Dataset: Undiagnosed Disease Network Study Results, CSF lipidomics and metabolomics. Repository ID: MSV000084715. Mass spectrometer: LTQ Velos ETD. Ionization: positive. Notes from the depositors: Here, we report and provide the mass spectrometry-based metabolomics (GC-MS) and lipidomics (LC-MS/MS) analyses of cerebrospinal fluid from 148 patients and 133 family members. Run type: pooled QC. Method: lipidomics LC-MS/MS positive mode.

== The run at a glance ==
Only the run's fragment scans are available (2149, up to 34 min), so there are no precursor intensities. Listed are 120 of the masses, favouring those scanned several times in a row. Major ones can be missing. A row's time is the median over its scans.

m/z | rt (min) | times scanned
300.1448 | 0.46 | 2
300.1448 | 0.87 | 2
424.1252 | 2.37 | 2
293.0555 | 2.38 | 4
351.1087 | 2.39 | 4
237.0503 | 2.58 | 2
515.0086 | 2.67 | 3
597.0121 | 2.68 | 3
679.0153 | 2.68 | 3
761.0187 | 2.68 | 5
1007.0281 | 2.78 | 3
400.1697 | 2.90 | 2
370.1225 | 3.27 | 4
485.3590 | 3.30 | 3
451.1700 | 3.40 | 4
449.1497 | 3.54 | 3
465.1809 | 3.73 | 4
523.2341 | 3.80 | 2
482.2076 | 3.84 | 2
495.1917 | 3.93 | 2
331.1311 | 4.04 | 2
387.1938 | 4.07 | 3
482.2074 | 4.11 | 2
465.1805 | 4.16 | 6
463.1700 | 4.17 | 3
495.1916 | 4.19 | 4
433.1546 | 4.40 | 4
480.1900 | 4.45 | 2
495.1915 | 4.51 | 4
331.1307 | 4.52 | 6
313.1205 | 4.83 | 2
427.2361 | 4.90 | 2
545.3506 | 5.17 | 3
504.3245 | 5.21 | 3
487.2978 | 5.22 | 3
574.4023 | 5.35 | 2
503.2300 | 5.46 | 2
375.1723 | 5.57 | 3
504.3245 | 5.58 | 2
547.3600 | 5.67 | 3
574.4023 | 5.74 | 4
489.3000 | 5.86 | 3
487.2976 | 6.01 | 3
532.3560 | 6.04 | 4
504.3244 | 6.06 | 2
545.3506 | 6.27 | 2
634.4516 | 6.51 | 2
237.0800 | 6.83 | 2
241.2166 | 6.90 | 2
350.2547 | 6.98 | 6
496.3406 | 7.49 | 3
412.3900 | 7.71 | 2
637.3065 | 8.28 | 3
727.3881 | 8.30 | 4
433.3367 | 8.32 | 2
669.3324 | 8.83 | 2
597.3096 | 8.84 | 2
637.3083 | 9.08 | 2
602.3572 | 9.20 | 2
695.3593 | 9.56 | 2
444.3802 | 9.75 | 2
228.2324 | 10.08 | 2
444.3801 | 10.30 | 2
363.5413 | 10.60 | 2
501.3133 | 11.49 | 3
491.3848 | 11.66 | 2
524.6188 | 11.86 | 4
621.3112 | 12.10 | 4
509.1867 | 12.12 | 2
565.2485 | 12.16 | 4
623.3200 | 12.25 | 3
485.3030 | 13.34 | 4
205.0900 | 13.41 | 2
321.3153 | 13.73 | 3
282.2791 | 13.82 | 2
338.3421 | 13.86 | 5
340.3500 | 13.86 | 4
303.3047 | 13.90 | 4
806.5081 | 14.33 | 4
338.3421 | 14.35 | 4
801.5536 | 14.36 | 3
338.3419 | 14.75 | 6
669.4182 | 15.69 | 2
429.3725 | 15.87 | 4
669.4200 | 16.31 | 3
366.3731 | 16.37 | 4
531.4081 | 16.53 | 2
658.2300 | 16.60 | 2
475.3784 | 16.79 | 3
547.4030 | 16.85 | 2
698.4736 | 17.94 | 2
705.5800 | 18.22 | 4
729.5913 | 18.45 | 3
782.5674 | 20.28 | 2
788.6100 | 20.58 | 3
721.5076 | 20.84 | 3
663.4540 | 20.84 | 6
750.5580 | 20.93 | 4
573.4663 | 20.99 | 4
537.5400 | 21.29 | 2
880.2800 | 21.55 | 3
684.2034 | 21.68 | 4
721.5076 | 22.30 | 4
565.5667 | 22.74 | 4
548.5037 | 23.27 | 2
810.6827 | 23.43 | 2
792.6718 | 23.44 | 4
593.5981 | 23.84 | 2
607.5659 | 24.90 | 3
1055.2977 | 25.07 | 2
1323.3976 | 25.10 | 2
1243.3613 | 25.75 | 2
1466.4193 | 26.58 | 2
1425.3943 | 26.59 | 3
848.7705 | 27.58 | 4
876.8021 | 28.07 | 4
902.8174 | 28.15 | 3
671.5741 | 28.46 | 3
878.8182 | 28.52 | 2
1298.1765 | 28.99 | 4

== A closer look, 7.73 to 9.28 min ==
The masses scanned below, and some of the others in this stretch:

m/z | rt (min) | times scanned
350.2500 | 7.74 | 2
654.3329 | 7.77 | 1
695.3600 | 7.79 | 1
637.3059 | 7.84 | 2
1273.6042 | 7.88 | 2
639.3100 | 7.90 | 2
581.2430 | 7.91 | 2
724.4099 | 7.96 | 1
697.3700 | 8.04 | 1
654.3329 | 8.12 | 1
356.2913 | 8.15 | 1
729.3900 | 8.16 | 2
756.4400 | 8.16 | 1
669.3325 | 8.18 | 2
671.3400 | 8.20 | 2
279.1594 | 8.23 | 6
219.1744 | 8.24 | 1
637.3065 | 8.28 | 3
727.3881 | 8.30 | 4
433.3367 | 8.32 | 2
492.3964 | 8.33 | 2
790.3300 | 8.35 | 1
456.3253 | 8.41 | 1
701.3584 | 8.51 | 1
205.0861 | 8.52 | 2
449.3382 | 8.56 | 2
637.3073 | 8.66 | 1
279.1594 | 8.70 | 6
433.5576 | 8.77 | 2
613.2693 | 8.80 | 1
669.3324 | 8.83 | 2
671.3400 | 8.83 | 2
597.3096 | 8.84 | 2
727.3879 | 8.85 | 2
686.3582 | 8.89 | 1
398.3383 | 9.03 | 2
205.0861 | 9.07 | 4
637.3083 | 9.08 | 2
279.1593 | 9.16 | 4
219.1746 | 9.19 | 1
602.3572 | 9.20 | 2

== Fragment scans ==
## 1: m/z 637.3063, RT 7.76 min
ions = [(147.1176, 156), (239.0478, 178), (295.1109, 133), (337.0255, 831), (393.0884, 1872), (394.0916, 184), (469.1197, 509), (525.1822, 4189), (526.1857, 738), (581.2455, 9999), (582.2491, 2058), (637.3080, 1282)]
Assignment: Ion formula probably C33H51O8P2+. (p = 0.58).
Annotated peaks:
637.3080 C33H51O8P2+ precursor
581.2455 C29H43O8P2+ loss of C4H8
525.1822 C25H35O8P2+ loss of C8H16
469.1197 C21H27O8P2+ loss of C12H24
Structure candidates for C33H50O8P2 [M+H]+, most likely first:
CC(C)(C)c1ccc(OP2(=O)OCC3(CO2)COP(=O)(Oc2ccc(C(C)(C)C)cc2C(C)(C)C)OC3)c(C(C)(C)C)c1 (47%)
not listed (53%)

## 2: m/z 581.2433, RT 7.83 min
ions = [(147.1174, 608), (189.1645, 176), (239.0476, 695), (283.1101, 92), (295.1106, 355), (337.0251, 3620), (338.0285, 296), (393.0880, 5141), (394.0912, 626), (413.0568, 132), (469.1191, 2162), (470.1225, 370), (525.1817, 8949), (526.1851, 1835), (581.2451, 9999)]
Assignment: Losses from the precursor: C4H8 to 525.1817. Low-mass fragments fit 147.1174 C11H15+. Tentative formulas, best first: C30H37N4O6S+, score 0.09. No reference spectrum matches.

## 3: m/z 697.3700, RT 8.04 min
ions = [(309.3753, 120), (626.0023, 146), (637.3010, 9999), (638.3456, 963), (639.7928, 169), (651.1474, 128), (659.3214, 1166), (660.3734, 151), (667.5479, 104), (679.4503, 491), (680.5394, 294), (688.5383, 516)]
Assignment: Tentative formulas, best first: C38H53N2O10+, score 0.10. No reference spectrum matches.

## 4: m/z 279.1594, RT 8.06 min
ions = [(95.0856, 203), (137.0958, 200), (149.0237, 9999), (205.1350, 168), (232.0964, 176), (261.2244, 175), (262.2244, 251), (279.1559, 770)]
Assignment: Tentatively Dibutyl phthalate, CCCCOC(=O)c1ccccc1C(=O)OCCCC or a related isomer (C16H22O4, [M+H]+). (p = 0.52).
Annotated peaks:
149.0237 C8H5O3+ loss of C8H18O

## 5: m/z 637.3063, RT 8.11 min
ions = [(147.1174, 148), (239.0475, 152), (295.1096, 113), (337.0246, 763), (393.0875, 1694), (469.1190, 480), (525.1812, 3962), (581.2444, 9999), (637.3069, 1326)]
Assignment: Ion formula probably C33H51O8P2+. Another ion of the same compound would help confirm this. (p = 0.76).
Annotated peaks:
637.3069 C33H51O8P2+ precursor
581.2444 C29H43O8P2+ loss of C4H8
525.1812 C25H35O8P2+ loss of C8H16
469.1190 C21H27O8P2+ loss of C12H24
393.0875 C15H23O8P2+
337.0246 C11H15O8P2+

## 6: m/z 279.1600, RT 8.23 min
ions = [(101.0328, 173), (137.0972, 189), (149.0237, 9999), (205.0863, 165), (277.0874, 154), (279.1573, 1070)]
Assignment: Tentatively Dibutyl phthalate, CCCCOC(=O)c1ccccc1C(=O)OCCCC or a related isomer (C16H22O4, [M+H]+). (p = 0.52).
Annotated peaks:
279.1573 C16H23O4+ precursor
149.0237 C8H5O3+ loss of C8H18O
Structure candidates for C16H22O4 [M+H]+, most likely first:
Dibutyl phthalate, CCCCOC(=O)c1ccccc1C(=O)OCCCC (36%)
not listed (64%)

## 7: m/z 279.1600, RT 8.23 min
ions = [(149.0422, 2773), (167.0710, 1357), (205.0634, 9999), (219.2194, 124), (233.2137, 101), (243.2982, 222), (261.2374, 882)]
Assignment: Ion formula probably C16H23O4+. This scan alone may not settle the call. Much of the strong signal is not assigned to this ion.

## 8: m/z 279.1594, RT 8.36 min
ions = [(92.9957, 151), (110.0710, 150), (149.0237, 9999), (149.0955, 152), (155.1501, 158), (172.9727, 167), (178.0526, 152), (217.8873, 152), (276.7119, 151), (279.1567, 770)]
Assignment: Ion C16H23O4+, likely [M+H]+ of C16H22O4; structure open. (p = 0.87).
Annotated peaks:
279.1567 C16H23O4+ precursor
149.0237 C8H5O3+ loss of C8H18O
Structure candidates for C16H22O4 [M+H]+, most likely first:
Dibutyl phthalate, CCCCOC(=O)c1ccccc1C(=O)OCCCC (35%)
Diisobutyl phthalate, CC(C)COC(=O)c1ccccc1C(=O)OCC(C)C (7%)
Octyl hydrogen phthalate, CCCCCCCCOC(=O)c1ccccc1C(=O)O (6%)
not listed (52%)

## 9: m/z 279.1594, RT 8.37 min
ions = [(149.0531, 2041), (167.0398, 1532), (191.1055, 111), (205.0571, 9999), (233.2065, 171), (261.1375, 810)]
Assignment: Composition C16H23O4+; not identified further. This scan alone may not settle the call. Much of the strong signal is not assigned to this ion.

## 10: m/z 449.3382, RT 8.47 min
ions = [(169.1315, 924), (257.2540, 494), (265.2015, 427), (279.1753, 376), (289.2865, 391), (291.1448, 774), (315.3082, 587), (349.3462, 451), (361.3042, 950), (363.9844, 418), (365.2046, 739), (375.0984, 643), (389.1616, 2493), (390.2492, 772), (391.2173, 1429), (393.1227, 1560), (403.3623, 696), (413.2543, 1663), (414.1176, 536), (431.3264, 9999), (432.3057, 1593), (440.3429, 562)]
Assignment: Ion formula probably C26H45N2O4+. (p = 0.57).
Annotated peaks:
431.3264 C26H43N2O3+ loss of H2O
349.3462 C24H45O+ loss of C2N2O3

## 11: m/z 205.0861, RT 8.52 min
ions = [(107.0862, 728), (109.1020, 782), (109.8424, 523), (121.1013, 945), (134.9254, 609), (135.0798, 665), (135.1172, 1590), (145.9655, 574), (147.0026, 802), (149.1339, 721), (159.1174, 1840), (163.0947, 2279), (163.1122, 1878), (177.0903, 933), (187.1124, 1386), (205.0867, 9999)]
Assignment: Ion formula probably C12H13O3+. This scan alone may not settle the call.

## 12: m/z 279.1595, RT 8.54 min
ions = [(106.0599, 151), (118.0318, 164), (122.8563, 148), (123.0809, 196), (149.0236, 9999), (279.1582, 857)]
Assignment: Tentatively Dibutyl phthalate, CCCCOC(=O)c1ccccc1C(=O)OCCCC or a related isomer (C16H22O4, [M+H]+). (p = 0.52).
Annotated peaks:
279.1582 C16H23O4+ precursor
149.0236 C8H5O3+ loss of C8H18O
Structure candidates for C16H22O4 [M+H]+, most likely first:
Dibutyl phthalate, CCCCOC(=O)c1ccccc1C(=O)OCCCC (36%)
Octyl hydrogen phthalate, CCCCCCCCOC(=O)c1ccccc1C(=O)O (7%)
Diisobutyl phthalate, CC(C)COC(=O)c1ccccc1C(=O)OCC(C)C (6%)
not listed (51%)

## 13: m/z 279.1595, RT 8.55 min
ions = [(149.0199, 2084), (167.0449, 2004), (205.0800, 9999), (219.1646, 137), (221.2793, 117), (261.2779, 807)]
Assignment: Composition C16H23O4+; not identified further. This scan alone may not settle the call. Much of the strong signal is not assigned to this ion.

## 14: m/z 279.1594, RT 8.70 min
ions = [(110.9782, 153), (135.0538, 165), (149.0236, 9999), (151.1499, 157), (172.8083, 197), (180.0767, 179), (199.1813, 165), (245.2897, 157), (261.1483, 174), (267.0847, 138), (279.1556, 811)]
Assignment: Tentatively Dibutyl phthalate, CCCCOC(=O)c1ccccc1C(=O)OCCCC or a related isomer (C16H22O4, [M+H]+). (p = 0.52). Class: Benzene and substituted derivatives.
Annotated peaks:
149.0236 C8H5O3+ loss of C8H18O

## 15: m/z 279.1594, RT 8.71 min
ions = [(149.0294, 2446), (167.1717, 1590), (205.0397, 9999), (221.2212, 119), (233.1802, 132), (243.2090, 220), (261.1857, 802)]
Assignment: Composition C16H23O4+; not identified further. This scan alone may not settle the call. Much of the strong signal is not assigned to this ion.

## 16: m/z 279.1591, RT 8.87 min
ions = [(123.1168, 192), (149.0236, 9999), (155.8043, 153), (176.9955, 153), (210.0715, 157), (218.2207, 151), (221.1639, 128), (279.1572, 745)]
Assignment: Tentatively Dibutyl phthalate, CCCCOC(=O)c1ccccc1C(=O)OCCCC or a related isomer (C16H22O4, [M+H]+). (p = 0.52). Class: Benzene and substituted derivatives.
Annotated peaks:
279.1572 C16H23O4+ precursor
149.0236 C8H5O3+ loss of C8H18O

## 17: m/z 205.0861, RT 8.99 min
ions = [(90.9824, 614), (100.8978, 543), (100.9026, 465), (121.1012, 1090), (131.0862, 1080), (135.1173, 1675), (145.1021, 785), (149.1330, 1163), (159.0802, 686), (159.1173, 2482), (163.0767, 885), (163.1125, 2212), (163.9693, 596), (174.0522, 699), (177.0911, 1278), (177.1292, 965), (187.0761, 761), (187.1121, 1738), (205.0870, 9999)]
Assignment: Ion formula probably C12H13O3+. This scan alone may not settle the call.

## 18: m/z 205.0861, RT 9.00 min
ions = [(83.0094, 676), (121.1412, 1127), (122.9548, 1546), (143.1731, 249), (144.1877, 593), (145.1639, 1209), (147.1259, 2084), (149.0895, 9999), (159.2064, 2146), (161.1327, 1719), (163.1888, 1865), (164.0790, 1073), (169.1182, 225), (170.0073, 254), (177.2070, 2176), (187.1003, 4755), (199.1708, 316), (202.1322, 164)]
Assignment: Ion formula probably C12H13O3+. This scan alone may not settle the call. Much of the strong signal is not assigned to this ion.

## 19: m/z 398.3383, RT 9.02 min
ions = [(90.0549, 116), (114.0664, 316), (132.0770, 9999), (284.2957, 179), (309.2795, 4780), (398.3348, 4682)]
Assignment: Tentative formulas, best first: C22H44N3O3+, score 0.80. Top candidate: [M+H]+ of C22H43N3O3. Under C22H44N3O3+: fragments: 309.2795 C20H37O2+, 132.0770 C4H10N3O2+. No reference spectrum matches.

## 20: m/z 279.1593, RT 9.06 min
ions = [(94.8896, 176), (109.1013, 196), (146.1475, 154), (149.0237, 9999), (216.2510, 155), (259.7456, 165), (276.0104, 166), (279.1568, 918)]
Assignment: Tentatively Dibutyl phthalate, CCCCOC(=O)c1ccccc1C(=O)OCCCC or a related isomer (C16H22O4, [M+H]+). (p = 0.52). Class: Benzene and substituted derivatives.
Annotated peaks:
279.1568 C16H23O4+ precursor
149.0237 C8H5O3+ loss of C8H18O

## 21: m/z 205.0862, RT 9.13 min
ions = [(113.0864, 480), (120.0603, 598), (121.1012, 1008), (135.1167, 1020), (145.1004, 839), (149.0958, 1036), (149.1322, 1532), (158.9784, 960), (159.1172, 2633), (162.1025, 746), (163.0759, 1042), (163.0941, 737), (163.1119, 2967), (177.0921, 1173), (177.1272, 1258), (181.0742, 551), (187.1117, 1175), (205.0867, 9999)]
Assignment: Ion formula probably C12H13O3+. This scan alone may not settle the call.

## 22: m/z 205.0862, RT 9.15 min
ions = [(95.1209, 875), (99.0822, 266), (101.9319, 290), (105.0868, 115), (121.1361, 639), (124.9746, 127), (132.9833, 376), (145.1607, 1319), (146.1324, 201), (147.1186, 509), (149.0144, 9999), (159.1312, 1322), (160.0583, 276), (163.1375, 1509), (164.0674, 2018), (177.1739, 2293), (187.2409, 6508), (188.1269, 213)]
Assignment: Ion formula probably C12H13O3+. This scan alone may not settle the call. Much of the strong signal is not assigned to this ion.

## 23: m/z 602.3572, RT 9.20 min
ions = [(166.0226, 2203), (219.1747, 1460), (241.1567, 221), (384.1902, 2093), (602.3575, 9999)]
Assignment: Likely Cn1c(=O)n(Cc2cc(C(C)(C)C)c(O)c(C(C)(C)C)c2)c(=O)n(Cc2cc(C(C)(C)C)c(O)c(C(C)(C)C)c2)c1=O (C34H49N3O5, [M+Na]+). (p = 0.77).
Annotated peaks:
602.3575 C34H49N3NaO5+ precursor
384.1902 C19H27N3NaO4+
241.1567 C15H22NaO+
219.1747 C15H23O+ (*Cc1cc(C(C)(C)C)c(O)c(C(C)(C)C)c1)
166.0226 C4H5N3NaO3+
Structure candidates for C34H49N3O5 [M+Na]+, most likely first:
Cn1c(=O)n(Cc2cc(C(C)(C)C)c(O)c(C(C)(C)C)c2)c(=O)n(Cc2cc(C(C)(C)C)c(O)c(C(C)(C)C)c2)c1=O (77%)
not listed (23%)

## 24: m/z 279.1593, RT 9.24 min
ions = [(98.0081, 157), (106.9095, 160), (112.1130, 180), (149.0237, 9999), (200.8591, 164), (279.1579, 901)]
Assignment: Ion C16H23O4+, likely [M+H]+ of C16H22O4; structure open. (p = 0.80).
Annotated peaks:
279.1579 C16H23O4+ precursor
149.0237 C8H5O3+ loss of C8H18O
Structure candidates for C16H22O4 [M+H]+, most likely first:
Dibutyl phthalate, CCCCOC(=O)c1ccccc1C(=O)OCCCC (30%)
Diisobutyl phthalate, CC(C)COC(=O)c1ccccc1C(=O)OCC(C)C (7%)
Octyl hydrogen phthalate, CCCCCCCCOC(=O)c1ccccc1C(=O)O (7%)
not listed (56%)

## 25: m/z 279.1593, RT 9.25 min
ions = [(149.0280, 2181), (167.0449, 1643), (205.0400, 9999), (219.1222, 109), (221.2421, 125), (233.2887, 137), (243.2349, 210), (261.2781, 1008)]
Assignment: Composition C16H23O4+; not identified further. This scan alone may not settle the call. Much of the strong signal is not assigned to this ion.

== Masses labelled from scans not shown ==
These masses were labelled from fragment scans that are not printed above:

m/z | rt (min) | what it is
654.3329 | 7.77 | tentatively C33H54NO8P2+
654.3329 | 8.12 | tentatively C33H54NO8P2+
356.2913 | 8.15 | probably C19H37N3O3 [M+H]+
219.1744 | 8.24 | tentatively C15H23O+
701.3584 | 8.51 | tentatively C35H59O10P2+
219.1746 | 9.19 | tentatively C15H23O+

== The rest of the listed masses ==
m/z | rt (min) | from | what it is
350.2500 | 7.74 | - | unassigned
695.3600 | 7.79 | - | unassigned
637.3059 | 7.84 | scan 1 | tentatively C33H51O8P2+
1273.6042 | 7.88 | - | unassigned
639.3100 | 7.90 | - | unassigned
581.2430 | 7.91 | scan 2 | unassigned
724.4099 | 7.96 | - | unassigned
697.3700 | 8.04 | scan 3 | unassigned
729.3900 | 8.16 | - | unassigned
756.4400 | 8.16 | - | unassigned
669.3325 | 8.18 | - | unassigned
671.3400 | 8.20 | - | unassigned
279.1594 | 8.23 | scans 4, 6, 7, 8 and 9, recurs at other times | tentatively Dibutyl phthalate or an isomer, C16H22O4 [M+H]+, usually a lab contaminant (perhaps background, or a peak's tail)
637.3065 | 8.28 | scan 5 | tentatively C33H51O8P2+
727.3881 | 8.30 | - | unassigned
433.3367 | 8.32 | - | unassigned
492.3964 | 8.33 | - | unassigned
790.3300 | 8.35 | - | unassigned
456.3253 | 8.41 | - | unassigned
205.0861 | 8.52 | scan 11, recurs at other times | tentatively C12H13O3+ (perhaps background, or a peak's tail)
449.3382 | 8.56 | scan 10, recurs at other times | tentatively C26H45N2O4+ (perhaps background, or a peak's tail)
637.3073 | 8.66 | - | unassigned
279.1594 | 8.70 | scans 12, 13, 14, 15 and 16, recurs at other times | tentatively Dibutyl phthalate or an isomer, C16H22O4 [M+H]+, usually a lab contaminant (perhaps background, or a peak's tail)
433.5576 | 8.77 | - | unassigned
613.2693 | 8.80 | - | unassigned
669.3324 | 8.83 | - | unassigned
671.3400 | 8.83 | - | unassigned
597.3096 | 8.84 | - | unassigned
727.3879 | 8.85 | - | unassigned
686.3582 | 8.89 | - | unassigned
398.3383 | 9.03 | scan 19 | unassigned
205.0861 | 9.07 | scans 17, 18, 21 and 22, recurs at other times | tentatively C12H13O3+ (perhaps background, or a peak's tail)
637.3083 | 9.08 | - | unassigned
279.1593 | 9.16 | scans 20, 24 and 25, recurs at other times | tentatively Dibutyl phthalate or an isomer, C16H22O4 [M+H]+, usually a lab contaminant (perhaps background, or a peak's tail)
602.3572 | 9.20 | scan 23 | likely Cn1c(=O)n(Cc2cc(C(C)(C)C)c(O)c(C(C)(C)C)c2)c(=O)n(Cc2cc(C(C)(C)C)c(O)c(C(C)(C)C)c2)c1=O, C34H49N3O5 [M+Na]+, usually a lab contaminant